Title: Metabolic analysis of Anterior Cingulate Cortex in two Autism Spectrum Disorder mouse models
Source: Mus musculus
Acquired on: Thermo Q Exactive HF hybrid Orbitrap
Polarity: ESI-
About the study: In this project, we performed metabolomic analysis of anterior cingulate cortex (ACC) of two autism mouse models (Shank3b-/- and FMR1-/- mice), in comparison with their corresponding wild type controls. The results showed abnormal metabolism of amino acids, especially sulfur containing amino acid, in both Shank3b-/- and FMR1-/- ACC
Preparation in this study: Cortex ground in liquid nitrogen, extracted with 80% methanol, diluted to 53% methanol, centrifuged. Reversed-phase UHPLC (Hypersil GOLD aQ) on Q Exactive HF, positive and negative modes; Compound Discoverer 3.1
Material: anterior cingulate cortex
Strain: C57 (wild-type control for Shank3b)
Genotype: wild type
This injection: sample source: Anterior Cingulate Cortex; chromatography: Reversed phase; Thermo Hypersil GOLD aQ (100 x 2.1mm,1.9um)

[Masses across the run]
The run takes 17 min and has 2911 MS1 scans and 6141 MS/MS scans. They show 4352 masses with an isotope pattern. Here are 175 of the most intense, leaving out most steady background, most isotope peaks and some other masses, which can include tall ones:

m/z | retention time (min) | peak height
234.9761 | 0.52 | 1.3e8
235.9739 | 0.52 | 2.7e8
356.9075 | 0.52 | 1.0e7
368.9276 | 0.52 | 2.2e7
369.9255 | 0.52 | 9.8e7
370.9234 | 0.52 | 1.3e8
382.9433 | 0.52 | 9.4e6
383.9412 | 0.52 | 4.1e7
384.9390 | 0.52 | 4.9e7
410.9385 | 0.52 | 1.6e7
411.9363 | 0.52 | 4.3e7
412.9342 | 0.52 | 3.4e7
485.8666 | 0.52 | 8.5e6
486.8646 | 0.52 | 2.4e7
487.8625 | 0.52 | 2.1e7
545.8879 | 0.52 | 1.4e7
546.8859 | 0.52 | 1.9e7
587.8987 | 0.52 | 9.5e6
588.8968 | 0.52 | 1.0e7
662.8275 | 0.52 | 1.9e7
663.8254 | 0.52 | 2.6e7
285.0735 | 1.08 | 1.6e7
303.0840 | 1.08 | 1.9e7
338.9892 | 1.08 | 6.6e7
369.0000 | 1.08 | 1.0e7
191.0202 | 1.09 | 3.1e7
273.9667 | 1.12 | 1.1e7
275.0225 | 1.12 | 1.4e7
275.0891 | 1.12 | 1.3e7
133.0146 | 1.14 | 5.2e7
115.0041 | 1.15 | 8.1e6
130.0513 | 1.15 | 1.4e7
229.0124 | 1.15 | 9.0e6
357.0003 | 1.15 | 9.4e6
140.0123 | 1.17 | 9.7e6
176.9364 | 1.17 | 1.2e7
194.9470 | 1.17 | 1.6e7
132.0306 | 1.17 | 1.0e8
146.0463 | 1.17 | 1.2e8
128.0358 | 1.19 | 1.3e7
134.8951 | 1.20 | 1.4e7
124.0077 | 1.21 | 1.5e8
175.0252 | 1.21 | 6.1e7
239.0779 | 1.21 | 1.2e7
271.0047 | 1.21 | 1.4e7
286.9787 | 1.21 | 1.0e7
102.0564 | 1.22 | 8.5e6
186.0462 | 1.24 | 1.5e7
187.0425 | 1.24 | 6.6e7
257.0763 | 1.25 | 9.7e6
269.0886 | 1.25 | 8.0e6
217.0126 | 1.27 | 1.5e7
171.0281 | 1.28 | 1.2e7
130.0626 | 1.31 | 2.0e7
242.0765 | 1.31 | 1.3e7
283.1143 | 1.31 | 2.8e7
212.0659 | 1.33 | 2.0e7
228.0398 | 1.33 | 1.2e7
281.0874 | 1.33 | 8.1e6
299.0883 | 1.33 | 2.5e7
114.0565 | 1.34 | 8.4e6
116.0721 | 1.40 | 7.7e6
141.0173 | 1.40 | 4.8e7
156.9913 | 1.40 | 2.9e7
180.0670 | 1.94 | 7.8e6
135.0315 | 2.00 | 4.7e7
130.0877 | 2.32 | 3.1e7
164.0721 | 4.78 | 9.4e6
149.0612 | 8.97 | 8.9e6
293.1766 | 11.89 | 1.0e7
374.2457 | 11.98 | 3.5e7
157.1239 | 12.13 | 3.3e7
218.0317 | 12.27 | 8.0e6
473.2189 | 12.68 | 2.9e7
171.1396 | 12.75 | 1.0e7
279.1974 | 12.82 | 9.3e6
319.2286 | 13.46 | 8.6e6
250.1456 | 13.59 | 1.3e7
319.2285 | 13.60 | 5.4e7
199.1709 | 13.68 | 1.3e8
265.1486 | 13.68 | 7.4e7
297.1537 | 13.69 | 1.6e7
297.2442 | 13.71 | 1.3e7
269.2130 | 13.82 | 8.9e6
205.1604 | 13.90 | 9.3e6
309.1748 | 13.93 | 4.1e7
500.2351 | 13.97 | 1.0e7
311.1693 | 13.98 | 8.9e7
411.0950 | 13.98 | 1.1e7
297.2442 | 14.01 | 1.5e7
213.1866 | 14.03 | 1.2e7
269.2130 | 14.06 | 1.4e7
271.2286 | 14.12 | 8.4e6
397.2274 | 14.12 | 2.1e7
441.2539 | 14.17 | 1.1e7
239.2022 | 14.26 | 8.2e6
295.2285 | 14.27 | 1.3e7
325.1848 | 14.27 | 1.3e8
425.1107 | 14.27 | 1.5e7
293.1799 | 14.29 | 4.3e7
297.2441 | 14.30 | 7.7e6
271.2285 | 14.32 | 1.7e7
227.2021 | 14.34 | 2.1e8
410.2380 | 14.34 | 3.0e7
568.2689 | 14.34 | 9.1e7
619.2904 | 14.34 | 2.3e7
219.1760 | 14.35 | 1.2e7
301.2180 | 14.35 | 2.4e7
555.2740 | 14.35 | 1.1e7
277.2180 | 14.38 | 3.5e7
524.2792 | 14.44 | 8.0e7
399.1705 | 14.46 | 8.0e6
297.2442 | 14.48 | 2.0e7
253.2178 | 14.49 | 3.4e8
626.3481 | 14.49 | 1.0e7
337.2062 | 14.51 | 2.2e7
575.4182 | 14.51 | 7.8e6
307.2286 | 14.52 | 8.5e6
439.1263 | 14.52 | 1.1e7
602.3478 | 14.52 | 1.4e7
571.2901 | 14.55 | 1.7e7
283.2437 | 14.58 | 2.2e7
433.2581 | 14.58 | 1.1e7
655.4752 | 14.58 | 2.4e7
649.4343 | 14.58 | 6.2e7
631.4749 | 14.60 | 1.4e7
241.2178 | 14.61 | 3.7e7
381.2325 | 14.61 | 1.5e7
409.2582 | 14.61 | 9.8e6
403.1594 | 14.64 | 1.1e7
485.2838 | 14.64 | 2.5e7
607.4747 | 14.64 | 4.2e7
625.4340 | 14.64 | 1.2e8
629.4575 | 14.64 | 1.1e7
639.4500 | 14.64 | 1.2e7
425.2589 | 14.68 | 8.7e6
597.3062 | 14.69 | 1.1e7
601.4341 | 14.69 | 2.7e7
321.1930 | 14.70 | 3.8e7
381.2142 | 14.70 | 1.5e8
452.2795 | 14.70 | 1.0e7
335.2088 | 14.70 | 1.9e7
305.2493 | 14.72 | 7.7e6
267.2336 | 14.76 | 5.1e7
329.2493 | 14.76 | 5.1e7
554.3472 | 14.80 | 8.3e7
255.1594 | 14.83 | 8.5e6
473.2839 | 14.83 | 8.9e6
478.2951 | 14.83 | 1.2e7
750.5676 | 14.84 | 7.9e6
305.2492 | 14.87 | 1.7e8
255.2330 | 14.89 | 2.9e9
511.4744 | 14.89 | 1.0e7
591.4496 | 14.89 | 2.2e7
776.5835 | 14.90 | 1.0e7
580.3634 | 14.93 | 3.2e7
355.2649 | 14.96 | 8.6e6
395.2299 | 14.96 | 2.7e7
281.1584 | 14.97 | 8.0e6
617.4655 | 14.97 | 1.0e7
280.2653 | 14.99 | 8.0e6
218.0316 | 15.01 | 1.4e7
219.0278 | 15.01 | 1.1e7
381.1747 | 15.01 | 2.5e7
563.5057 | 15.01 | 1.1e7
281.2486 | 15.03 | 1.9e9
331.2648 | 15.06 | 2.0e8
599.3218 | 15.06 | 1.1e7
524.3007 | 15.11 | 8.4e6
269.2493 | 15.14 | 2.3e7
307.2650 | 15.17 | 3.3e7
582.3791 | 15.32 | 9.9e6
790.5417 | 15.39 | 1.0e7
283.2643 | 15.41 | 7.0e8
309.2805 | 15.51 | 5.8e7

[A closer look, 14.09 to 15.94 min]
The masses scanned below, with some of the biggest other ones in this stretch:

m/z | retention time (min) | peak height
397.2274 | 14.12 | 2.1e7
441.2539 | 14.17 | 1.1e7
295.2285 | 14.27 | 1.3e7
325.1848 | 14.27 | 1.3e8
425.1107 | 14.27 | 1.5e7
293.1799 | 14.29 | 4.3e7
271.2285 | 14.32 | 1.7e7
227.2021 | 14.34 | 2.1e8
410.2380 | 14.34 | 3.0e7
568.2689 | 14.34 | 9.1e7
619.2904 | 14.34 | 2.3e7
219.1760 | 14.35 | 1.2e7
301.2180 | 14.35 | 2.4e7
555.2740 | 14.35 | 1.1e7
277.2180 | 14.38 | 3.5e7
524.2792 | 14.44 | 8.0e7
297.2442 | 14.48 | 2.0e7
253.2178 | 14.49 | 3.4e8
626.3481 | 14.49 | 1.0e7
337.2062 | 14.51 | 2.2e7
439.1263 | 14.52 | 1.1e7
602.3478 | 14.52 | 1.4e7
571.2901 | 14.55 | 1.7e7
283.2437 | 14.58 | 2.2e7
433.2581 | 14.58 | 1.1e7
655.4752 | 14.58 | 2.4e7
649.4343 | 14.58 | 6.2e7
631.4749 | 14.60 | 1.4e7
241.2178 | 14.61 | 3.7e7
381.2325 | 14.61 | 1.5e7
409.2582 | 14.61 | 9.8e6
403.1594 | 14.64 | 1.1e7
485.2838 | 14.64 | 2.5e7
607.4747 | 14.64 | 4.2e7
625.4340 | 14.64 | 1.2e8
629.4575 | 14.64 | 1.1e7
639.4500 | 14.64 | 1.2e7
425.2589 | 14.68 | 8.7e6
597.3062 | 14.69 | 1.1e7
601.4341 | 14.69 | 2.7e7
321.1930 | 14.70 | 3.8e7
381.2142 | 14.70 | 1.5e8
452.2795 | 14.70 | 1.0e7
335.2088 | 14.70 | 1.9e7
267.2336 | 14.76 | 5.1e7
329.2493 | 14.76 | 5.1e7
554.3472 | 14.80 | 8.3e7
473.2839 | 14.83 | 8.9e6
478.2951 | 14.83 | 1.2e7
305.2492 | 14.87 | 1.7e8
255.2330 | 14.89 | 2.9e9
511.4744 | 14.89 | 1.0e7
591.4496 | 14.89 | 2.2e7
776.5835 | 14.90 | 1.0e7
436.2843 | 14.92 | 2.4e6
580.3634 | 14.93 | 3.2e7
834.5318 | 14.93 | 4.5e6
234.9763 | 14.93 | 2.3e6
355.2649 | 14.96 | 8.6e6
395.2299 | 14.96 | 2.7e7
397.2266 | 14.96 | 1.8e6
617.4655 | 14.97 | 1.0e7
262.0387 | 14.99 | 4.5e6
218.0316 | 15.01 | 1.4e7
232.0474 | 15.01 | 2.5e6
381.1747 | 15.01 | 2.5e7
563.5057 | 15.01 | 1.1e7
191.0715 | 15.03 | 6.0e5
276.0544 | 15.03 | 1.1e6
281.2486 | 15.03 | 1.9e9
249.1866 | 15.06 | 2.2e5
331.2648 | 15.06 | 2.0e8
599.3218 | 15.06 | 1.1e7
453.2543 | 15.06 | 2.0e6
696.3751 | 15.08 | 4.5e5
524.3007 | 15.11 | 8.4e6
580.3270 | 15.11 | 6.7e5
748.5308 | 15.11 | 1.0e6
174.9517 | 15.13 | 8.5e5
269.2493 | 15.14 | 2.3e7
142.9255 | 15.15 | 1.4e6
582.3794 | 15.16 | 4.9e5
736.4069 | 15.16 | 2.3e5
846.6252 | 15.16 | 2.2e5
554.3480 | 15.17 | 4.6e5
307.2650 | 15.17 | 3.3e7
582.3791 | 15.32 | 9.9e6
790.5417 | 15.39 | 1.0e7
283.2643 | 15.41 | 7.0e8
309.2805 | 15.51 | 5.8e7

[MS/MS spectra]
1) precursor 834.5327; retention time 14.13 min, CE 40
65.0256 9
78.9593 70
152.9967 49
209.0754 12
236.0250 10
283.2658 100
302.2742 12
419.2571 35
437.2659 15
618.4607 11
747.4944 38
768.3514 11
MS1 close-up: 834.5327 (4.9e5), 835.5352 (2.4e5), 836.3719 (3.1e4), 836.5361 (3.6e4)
C46H77NO10P-; most likely C46H78NO10P as [M-H]-. No structure assigned. Estimated probability 0.97.
Peaks:
  65.0256 CH5O3-
  78.9593 O3P-
  152.9967 C3H6O5P-
  236.0250 C11H9O4P-•
  283.2658 C18H35O2-
  419.2571 C21H40O6P-

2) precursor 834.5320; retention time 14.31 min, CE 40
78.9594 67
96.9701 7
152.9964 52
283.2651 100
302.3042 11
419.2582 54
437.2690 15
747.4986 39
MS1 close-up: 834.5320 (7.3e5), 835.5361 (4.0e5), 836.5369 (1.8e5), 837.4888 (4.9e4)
C46H77NO10P-; most likely C46H78NO10P as [M-H]-. No structure assigned. Estimated probability 0.99.
Peaks:
  78.9594 O3P-
  96.9701 H2O4P-
  152.9964 C3H6O5P-
  283.2651 C18H35O2-
  419.2582 C21H40O6P-
  437.2690 C21H42O7P-
  747.4986 C43H72O8P- (loss of C3H5NO2)

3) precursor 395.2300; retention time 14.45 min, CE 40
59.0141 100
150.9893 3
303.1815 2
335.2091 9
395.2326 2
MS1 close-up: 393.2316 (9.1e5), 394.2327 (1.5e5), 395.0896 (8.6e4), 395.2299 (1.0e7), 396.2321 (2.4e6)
Level 4: C18H35O9-.
Peaks:
  59.0141 C2H3O2-
  335.2091 C16H31O7- (loss of C2H4O2)
  395.2326 C18H35O9- (precursor)

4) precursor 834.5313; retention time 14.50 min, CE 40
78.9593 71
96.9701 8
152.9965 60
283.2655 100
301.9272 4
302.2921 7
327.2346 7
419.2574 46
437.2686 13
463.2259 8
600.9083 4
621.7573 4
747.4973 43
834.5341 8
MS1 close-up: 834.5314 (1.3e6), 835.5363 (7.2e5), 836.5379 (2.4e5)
Level 3: PS 18:0_22:6 | C46H78NO10P | [M-H]-.
Peaks:
  78.9593 O3P-
  96.9701 H2O4P-
  152.9965 C3H6O5P-
  283.2655 C18H35O2-
  327.2346 C22H31O2-
  419.2574 C21H40O6P-
  437.2686 C21H42O7P-
  463.2259 C25H36O6P-
  747.4973 C43H72O8P- (loss of C3H5NO2)
  834.5341 C46H77NO10P- (precursor)

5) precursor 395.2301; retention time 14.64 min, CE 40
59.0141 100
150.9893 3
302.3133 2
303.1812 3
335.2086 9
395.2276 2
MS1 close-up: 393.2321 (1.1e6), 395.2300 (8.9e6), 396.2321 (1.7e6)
Level 4: C18H35O9-.
Peaks:
  59.0141 C2H3O2-
  335.2086 C16H31O7- (loss of C2H4O2)
  395.2276 C18H35O9- (precursor)

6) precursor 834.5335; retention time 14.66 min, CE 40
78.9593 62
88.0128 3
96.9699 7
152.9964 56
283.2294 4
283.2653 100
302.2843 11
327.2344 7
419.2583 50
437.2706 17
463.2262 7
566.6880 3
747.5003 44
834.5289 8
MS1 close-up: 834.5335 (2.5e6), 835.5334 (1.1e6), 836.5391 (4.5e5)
PS 18:0_22:6, C46H78NO10P, [M-H]-; phosphatidylserine by its class-specific fragments.
Peaks:
  78.9593 O3P-
  96.9699 H2O4P-
  152.9964 C3H6O5P-
  283.2294 C17H31O3-
  283.2653 C18H35O2-
  327.2344 C22H31O2-
  419.2583 C21H40O6P-
  437.2706 C28H37O4-
  463.2262 C25H36O6P-
  747.5003 C43H72O8P- (loss of C3H5NO2)
  834.5289 C46H77NO10P- (precursor)

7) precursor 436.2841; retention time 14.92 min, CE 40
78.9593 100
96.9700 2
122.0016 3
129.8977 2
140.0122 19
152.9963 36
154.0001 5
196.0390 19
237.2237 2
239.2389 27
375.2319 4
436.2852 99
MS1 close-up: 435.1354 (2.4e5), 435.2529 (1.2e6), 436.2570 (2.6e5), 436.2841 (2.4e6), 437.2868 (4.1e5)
Tentatively the lipid LPE O-16:1 (C21H44NO6P, [M-H]-). Estimated probability 0.52.
Peaks:
  78.9593 O3P-
  140.0122 C2H7NO4P-
  152.9963 C3H6O5P-
  196.0390 C5H11NO5P-
  239.2389 C16H31O-
  436.2852 C21H43NO6P- (precursor)

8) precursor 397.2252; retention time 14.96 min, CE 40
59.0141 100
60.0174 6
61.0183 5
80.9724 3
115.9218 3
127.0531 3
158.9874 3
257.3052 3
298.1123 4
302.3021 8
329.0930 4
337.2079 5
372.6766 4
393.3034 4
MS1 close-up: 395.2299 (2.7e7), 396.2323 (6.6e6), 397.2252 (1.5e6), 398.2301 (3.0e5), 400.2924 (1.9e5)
Formula candidates: C21H33O7- 0.18.

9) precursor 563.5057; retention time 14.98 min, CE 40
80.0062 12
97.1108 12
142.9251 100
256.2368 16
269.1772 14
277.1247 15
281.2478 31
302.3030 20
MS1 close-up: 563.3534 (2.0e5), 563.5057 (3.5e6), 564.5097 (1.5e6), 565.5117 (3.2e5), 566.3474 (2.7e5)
Ion formula probably C36H67O4-. A better scan would help confirm this. Some main peaks are unassigned, so the spectrum may be mixed.

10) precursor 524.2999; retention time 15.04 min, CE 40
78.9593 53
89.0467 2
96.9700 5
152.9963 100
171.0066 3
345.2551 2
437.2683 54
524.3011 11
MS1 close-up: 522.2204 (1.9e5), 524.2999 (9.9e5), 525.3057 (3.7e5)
Likely the lipid LPS 18:0 (C24H48NO9P, [M-H]-). Estimated probability 0.86.
Peaks:
  78.9593 O3P-
  96.9700 H2O4P-
  152.9963 C3H6O5P-
  437.2683 C21H42O7P- (loss of C3H5NO2)
  524.3011 C24H47NO9P- (precursor)

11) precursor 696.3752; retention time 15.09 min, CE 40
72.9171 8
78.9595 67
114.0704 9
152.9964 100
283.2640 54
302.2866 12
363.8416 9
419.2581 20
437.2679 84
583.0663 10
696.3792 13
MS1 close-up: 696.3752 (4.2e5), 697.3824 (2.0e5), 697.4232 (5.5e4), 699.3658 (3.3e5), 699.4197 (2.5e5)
Ion formula probably C32H59NO13P-. Estimated probability 0.86. Class: Glycerophospholipids. Another ion of the same compound would help confirm this.
Peaks:
  78.9595 O3P-
  152.9964 C3H6O5P-
  283.2640 C18H35O2-
  302.2866 C21H36N-
  419.2581 C21H40O6P-
  437.2679 C21H42O7P-
  696.3792 C32H59NO13P- (precursor)

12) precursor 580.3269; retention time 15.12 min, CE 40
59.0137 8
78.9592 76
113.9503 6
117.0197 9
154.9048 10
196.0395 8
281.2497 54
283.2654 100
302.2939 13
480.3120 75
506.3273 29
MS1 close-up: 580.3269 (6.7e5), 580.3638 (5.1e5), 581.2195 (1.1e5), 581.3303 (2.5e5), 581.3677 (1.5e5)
Tentatively the lipid PE 22:1;O2 (C27H52NO10P, [M-H]-). Estimated probability 0.53.
Peaks:
  59.0137 C2H3O2-
  78.9592 O3P-
  117.0197 C4H5O4-
  196.0395 C5H11NO5P-
  281.2497 C18H33O2-
  283.2654 C18H35O2-
  480.3120 C23H47NO7P-
  506.3273 C25H49NO7P- (loss of C2H2O3)

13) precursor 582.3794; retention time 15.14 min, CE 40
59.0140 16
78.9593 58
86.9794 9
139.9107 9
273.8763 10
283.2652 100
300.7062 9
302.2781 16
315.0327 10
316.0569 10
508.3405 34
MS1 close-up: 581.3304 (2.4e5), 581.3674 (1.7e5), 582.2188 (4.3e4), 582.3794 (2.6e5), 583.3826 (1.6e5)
Tentatively the lipid LPC 18:0 (C26H54NO7P, [M+CH3COO]-). Estimated probability 0.63.
Peaks:
  59.0140 C2H3O2-
  78.9593 O3P-
  283.2652 C18H35O2-
  508.3405 C25H51NO7P- (loss of C3H6O2)

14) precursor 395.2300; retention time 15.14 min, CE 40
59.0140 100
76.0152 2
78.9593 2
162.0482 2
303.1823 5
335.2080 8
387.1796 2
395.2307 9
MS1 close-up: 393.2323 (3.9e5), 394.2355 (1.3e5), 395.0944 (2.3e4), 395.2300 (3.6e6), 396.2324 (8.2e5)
Formula candidates: C18H35O9- 0.87. Assuming C18H35O9-: peaks explained: 335.2080 C16H31O7-, 303.1823 C15H27O6-, 59.0140 C2H3O2-.

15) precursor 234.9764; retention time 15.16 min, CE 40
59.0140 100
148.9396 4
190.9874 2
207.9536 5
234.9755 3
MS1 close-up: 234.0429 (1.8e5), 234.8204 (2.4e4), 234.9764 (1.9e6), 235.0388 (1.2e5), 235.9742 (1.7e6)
Formula candidates: C6H4ClN2O6- 0.30.

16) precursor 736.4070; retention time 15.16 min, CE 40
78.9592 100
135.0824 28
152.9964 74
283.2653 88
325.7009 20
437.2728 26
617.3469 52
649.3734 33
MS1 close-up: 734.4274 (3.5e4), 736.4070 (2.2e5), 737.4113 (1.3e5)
Formula candidates: C35H63NO13P- 0.72. Assuming C35H63NO13P-: fragments: 649.3734 C32H58O11P-, 617.3469 C31H54O10P-, 283.2653 C18H35O2-, 152.9964 C3H6O5P-, 135.0824 C9H11O-, 78.9592 O3P-.

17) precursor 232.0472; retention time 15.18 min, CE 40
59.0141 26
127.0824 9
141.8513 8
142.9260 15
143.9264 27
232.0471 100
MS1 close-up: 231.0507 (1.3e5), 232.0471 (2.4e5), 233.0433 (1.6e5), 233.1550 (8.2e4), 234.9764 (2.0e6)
Likely inorganic or metal-containing ion. A better scan would help confirm this. Estimated probability 0.78.

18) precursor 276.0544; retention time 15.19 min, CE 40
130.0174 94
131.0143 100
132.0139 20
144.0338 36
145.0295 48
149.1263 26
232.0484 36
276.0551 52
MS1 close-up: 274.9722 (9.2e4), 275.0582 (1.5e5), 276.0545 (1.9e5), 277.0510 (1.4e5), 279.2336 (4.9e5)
Formula candidates: C13H11ClN3O2- 0.09.

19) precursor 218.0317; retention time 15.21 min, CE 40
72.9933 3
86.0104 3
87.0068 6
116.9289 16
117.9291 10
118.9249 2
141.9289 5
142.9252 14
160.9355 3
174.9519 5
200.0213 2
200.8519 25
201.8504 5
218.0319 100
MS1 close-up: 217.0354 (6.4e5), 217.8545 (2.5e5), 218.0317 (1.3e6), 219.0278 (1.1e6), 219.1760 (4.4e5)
Likely inorganic or metal-containing ion. Estimated probability 0.80.

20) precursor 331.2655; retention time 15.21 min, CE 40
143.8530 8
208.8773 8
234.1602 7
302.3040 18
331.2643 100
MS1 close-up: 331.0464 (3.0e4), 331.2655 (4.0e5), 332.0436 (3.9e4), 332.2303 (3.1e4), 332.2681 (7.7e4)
Ion formula C22H35O2-; adduct and structure open. A better scan would help confirm this.

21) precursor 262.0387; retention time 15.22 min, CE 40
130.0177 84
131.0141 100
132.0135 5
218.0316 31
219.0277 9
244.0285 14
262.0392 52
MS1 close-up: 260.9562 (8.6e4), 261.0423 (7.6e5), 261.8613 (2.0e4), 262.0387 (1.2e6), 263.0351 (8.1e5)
Likely metal adduct ion. Estimated probability 0.60.

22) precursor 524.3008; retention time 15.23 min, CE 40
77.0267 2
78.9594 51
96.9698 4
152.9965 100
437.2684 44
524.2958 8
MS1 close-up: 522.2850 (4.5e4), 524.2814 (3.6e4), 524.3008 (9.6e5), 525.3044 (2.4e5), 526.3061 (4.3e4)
Likely the lipid LPS 18:0 (C24H48NO9P, [M-H]-). Estimated probability 0.86.
Peaks:
  78.9594 O3P-
  96.9698 H2O4P-
  152.9965 C3H6O5P-
  437.2684 C21H42O7P- (loss of C3H5NO2)
  524.2958 C24H47NO9P- (precursor)

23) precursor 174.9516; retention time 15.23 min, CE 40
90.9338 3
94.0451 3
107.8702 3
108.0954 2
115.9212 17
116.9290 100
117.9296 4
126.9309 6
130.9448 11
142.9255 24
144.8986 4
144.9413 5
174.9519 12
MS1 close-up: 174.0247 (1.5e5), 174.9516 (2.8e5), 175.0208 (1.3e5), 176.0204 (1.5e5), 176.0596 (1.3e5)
Likely inorganic or metal-containing ion. Estimated probability 0.80.

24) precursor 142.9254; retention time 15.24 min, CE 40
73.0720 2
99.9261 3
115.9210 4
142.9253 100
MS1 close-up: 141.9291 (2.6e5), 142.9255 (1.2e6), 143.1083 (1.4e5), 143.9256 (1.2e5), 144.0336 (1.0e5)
C3BrN2-; most likely C3HBrN2 as [M-H]-. No structure assigned.

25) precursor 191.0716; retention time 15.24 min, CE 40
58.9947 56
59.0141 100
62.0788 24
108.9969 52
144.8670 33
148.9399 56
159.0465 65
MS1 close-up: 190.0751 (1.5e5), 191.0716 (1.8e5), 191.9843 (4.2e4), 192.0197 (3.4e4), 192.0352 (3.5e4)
Precursor loses CH4O to 159.0465.

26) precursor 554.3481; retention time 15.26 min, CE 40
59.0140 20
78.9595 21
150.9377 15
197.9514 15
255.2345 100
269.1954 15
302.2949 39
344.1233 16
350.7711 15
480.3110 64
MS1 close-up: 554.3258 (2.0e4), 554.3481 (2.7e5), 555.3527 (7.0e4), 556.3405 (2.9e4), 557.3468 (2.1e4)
Ion formula probably C26H53NO9P-. Estimated probability 0.89.
Peaks:
  59.0140 C2H3O2-
  78.9595 O3P-
  255.2345 C16H31O2-
  480.3110 C23H47NO7P- (loss of C3H6O2)

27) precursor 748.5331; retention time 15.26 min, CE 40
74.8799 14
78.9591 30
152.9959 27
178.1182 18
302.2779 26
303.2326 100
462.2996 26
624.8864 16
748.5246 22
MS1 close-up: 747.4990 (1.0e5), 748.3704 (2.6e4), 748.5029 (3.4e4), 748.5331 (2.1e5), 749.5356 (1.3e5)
Ion formula probably C43H75NO7P-.

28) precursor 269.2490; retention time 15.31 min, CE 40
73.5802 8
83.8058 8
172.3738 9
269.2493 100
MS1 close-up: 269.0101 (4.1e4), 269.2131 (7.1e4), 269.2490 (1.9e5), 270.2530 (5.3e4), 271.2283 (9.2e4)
Ion formula probably C17H33O2-. A better scan would help confirm this.

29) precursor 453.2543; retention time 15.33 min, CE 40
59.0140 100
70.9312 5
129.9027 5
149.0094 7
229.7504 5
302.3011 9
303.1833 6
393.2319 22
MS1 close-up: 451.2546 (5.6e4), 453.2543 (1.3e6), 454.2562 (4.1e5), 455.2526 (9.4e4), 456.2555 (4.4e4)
Formula candidates: C21H41O8S- 0.13. Precursor loses C2H4O2 to 393.2319.

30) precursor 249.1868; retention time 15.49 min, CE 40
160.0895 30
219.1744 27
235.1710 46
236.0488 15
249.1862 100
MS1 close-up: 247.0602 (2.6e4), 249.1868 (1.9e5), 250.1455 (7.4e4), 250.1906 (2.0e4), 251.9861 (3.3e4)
C16H25O2-; most likely C16H26O2 as [M-H]-. No structure assigned. Estimated probability 0.98.
Peaks:
  160.0895 C11H12O-•
  235.1710 C15H23O2- (loss of CH2)
  249.1862 C16H25O2- (precursor)
Chance of each structure for C16H26O2 [M-H]-:
  2,6-ditert-butyl-4-(methoxymethyl)phenol, COCc1cc(C(C)(C)C)c(O)c(C(C)(C)C)c1 (0.28)
  4-(methoxymethyl)-2,6-bis(2-methylpropyl)phenol, COCc1cc(CC(C)C)c(O)c(CC(C)C)c1 (0.06)
  Cc1cc(C(C)(C)CC(C)(C)C)cc(CO)c1O (0.06)
  2,6-di(butan-2-yl)-4-(methoxymethyl)phenol, CCC(C)c1cc(COC)cc(C(C)CC)c1O (0.04)
  not listed (0.56)

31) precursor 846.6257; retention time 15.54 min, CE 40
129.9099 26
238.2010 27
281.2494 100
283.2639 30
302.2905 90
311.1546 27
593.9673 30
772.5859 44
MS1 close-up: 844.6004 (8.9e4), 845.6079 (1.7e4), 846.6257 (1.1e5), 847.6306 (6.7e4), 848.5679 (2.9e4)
phosphatidylcholine; PC 18:0_18:1; C44H86NO8P; [M+CH3COO]-.
Peaks:
  281.2494 C18H33O2-
  311.1546 C19H21NO3-•
  772.5859 C43H83NO8P- (loss of C3H6O2)

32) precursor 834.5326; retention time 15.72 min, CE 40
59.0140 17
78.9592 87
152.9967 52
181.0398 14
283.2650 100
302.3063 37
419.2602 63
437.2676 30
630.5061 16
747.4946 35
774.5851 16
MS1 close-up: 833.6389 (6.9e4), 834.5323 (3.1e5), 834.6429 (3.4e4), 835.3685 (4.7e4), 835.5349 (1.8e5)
C46H77NO10P-; most likely C46H78NO10P as [M-H]-. No structure assigned. Estimated probability 0.96. Class: Glycerophospholipids.
Peaks:
  59.0140 C2H3O2-
  78.9592 O3P-
  152.9967 C3H6O5P-
  283.2650 C18H35O2-
  302.3063 C18H40NO2-
  419.2602 C28H35O3-
  437.2676 C21H42O7P-
  630.5061 C39H69NO3P-

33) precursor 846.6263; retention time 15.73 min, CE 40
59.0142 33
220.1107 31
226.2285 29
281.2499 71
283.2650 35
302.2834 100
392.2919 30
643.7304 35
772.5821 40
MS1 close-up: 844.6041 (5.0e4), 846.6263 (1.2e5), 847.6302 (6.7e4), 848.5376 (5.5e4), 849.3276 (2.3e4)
Ion formula C46H89NO10P-; adduct and structure open. Estimated probability 0.93.
Peaks:
  59.0142 C2H3O2-
  220.1107 C9H19NO3P-
  281.2499 C18H33O2-
  283.2650 C18H35O2-

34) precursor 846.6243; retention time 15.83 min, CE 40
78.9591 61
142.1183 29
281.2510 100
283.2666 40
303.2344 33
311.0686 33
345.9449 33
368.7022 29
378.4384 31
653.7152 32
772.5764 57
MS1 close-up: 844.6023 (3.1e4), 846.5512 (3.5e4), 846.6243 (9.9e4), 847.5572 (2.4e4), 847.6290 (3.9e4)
Ion formula C46H89NO10P-; adduct and structure open.

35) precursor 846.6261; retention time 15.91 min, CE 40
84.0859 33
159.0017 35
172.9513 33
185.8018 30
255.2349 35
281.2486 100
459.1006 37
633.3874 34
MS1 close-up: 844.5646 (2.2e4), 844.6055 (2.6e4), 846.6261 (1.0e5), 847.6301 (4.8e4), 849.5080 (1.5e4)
Ion formula probably C46H89NO10P-.

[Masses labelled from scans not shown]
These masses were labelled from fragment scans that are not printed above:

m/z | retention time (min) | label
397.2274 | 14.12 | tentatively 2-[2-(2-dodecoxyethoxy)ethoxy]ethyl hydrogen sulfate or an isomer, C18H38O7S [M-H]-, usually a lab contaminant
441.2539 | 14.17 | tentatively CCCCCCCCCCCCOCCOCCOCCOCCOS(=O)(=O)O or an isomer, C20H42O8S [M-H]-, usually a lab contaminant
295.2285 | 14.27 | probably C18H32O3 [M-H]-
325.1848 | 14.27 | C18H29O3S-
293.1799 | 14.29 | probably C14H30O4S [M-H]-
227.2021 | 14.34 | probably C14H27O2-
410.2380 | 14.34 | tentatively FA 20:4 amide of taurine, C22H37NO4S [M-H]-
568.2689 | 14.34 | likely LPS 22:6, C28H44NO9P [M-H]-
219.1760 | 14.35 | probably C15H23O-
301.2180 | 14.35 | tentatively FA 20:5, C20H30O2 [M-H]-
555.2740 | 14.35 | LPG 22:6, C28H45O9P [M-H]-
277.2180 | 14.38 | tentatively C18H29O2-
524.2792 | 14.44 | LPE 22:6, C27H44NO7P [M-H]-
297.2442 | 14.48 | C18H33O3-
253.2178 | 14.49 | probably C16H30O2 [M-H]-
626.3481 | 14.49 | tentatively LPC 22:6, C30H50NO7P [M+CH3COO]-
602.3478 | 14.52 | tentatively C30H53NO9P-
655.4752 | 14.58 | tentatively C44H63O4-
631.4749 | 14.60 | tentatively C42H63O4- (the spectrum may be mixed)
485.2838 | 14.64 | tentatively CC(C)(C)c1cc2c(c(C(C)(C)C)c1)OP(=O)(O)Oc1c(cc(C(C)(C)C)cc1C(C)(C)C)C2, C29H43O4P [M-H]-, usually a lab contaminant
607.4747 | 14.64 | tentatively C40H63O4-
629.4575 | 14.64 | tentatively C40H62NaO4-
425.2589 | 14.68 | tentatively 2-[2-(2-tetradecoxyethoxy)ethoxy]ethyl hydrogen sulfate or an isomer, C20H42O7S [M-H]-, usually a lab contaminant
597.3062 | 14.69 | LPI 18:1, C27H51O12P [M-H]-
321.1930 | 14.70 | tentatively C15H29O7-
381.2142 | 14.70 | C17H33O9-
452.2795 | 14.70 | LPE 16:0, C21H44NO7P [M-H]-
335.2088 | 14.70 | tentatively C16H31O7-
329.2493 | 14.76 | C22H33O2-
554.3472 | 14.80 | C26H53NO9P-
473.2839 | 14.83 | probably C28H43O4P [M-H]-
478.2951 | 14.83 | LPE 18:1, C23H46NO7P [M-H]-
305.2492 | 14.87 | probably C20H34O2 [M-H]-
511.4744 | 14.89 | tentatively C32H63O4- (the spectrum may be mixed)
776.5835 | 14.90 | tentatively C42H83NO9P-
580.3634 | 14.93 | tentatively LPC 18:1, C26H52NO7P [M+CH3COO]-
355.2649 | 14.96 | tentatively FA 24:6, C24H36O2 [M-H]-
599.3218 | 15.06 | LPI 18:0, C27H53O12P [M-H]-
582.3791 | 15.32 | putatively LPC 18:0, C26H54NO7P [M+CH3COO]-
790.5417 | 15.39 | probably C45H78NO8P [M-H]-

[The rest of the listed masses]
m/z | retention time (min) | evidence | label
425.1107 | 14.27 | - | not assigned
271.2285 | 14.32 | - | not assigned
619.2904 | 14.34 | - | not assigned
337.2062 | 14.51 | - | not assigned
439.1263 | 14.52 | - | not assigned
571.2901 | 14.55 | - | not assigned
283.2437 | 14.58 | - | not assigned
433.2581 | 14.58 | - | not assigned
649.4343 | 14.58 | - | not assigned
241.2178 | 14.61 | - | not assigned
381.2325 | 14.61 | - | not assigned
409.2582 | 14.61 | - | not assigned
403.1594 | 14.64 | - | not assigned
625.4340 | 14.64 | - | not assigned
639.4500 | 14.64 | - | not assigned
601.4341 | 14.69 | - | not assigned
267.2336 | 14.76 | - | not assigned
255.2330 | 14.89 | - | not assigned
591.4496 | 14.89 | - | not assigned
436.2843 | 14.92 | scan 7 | tentatively LPE O-16:1, C21H44NO6P [M-H]-
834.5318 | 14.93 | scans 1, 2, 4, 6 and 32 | PS 18:0_22:6, C46H78NO10P [M-H]-
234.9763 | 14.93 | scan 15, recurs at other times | not assigned (perhaps background, or a peak's tail)
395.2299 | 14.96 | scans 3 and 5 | C18H35O9-
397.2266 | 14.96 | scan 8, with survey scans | probably an isotope peak of 395.2299
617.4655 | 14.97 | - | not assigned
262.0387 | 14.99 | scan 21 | probably a metal adduct ion
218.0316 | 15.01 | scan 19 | probably an inorganic or metal-containing ion
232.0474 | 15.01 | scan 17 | probably an inorganic or metal-containing ion
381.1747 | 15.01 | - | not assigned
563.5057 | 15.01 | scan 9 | tentatively C36H67O4- (the spectrum may be mixed)
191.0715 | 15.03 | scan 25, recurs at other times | not assigned (perhaps background, or a peak's tail)
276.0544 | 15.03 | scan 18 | not assigned
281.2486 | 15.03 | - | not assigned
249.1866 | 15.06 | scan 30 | probably C16H26O2 [M-H]-
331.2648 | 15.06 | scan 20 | probably C22H35O2-
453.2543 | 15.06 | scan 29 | not assigned
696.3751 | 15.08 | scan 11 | tentatively C32H59NO13P-
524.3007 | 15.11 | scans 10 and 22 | likely LPS 18:0, C24H48NO9P [M-H]-
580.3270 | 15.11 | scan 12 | tentatively PE 22:1;O2, C27H52NO10P [M-H]-
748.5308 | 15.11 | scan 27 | tentatively C43H75NO7P-
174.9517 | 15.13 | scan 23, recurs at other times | probably an inorganic or metal-containing ion (perhaps background, or a peak's tail)
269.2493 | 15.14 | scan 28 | tentatively C17H33O2-
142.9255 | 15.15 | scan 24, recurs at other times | probably C3HBrN2 [M-H]- (perhaps background, or a peak's tail)
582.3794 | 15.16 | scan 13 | tentatively LPC 18:0, C26H54NO7P [M+CH3COO]-
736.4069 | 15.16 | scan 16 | not assigned
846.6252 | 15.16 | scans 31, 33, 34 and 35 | PC 18:0_18:1, C44H86NO8P [M+CH3COO]-
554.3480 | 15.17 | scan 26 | tentatively C26H53NO9P-
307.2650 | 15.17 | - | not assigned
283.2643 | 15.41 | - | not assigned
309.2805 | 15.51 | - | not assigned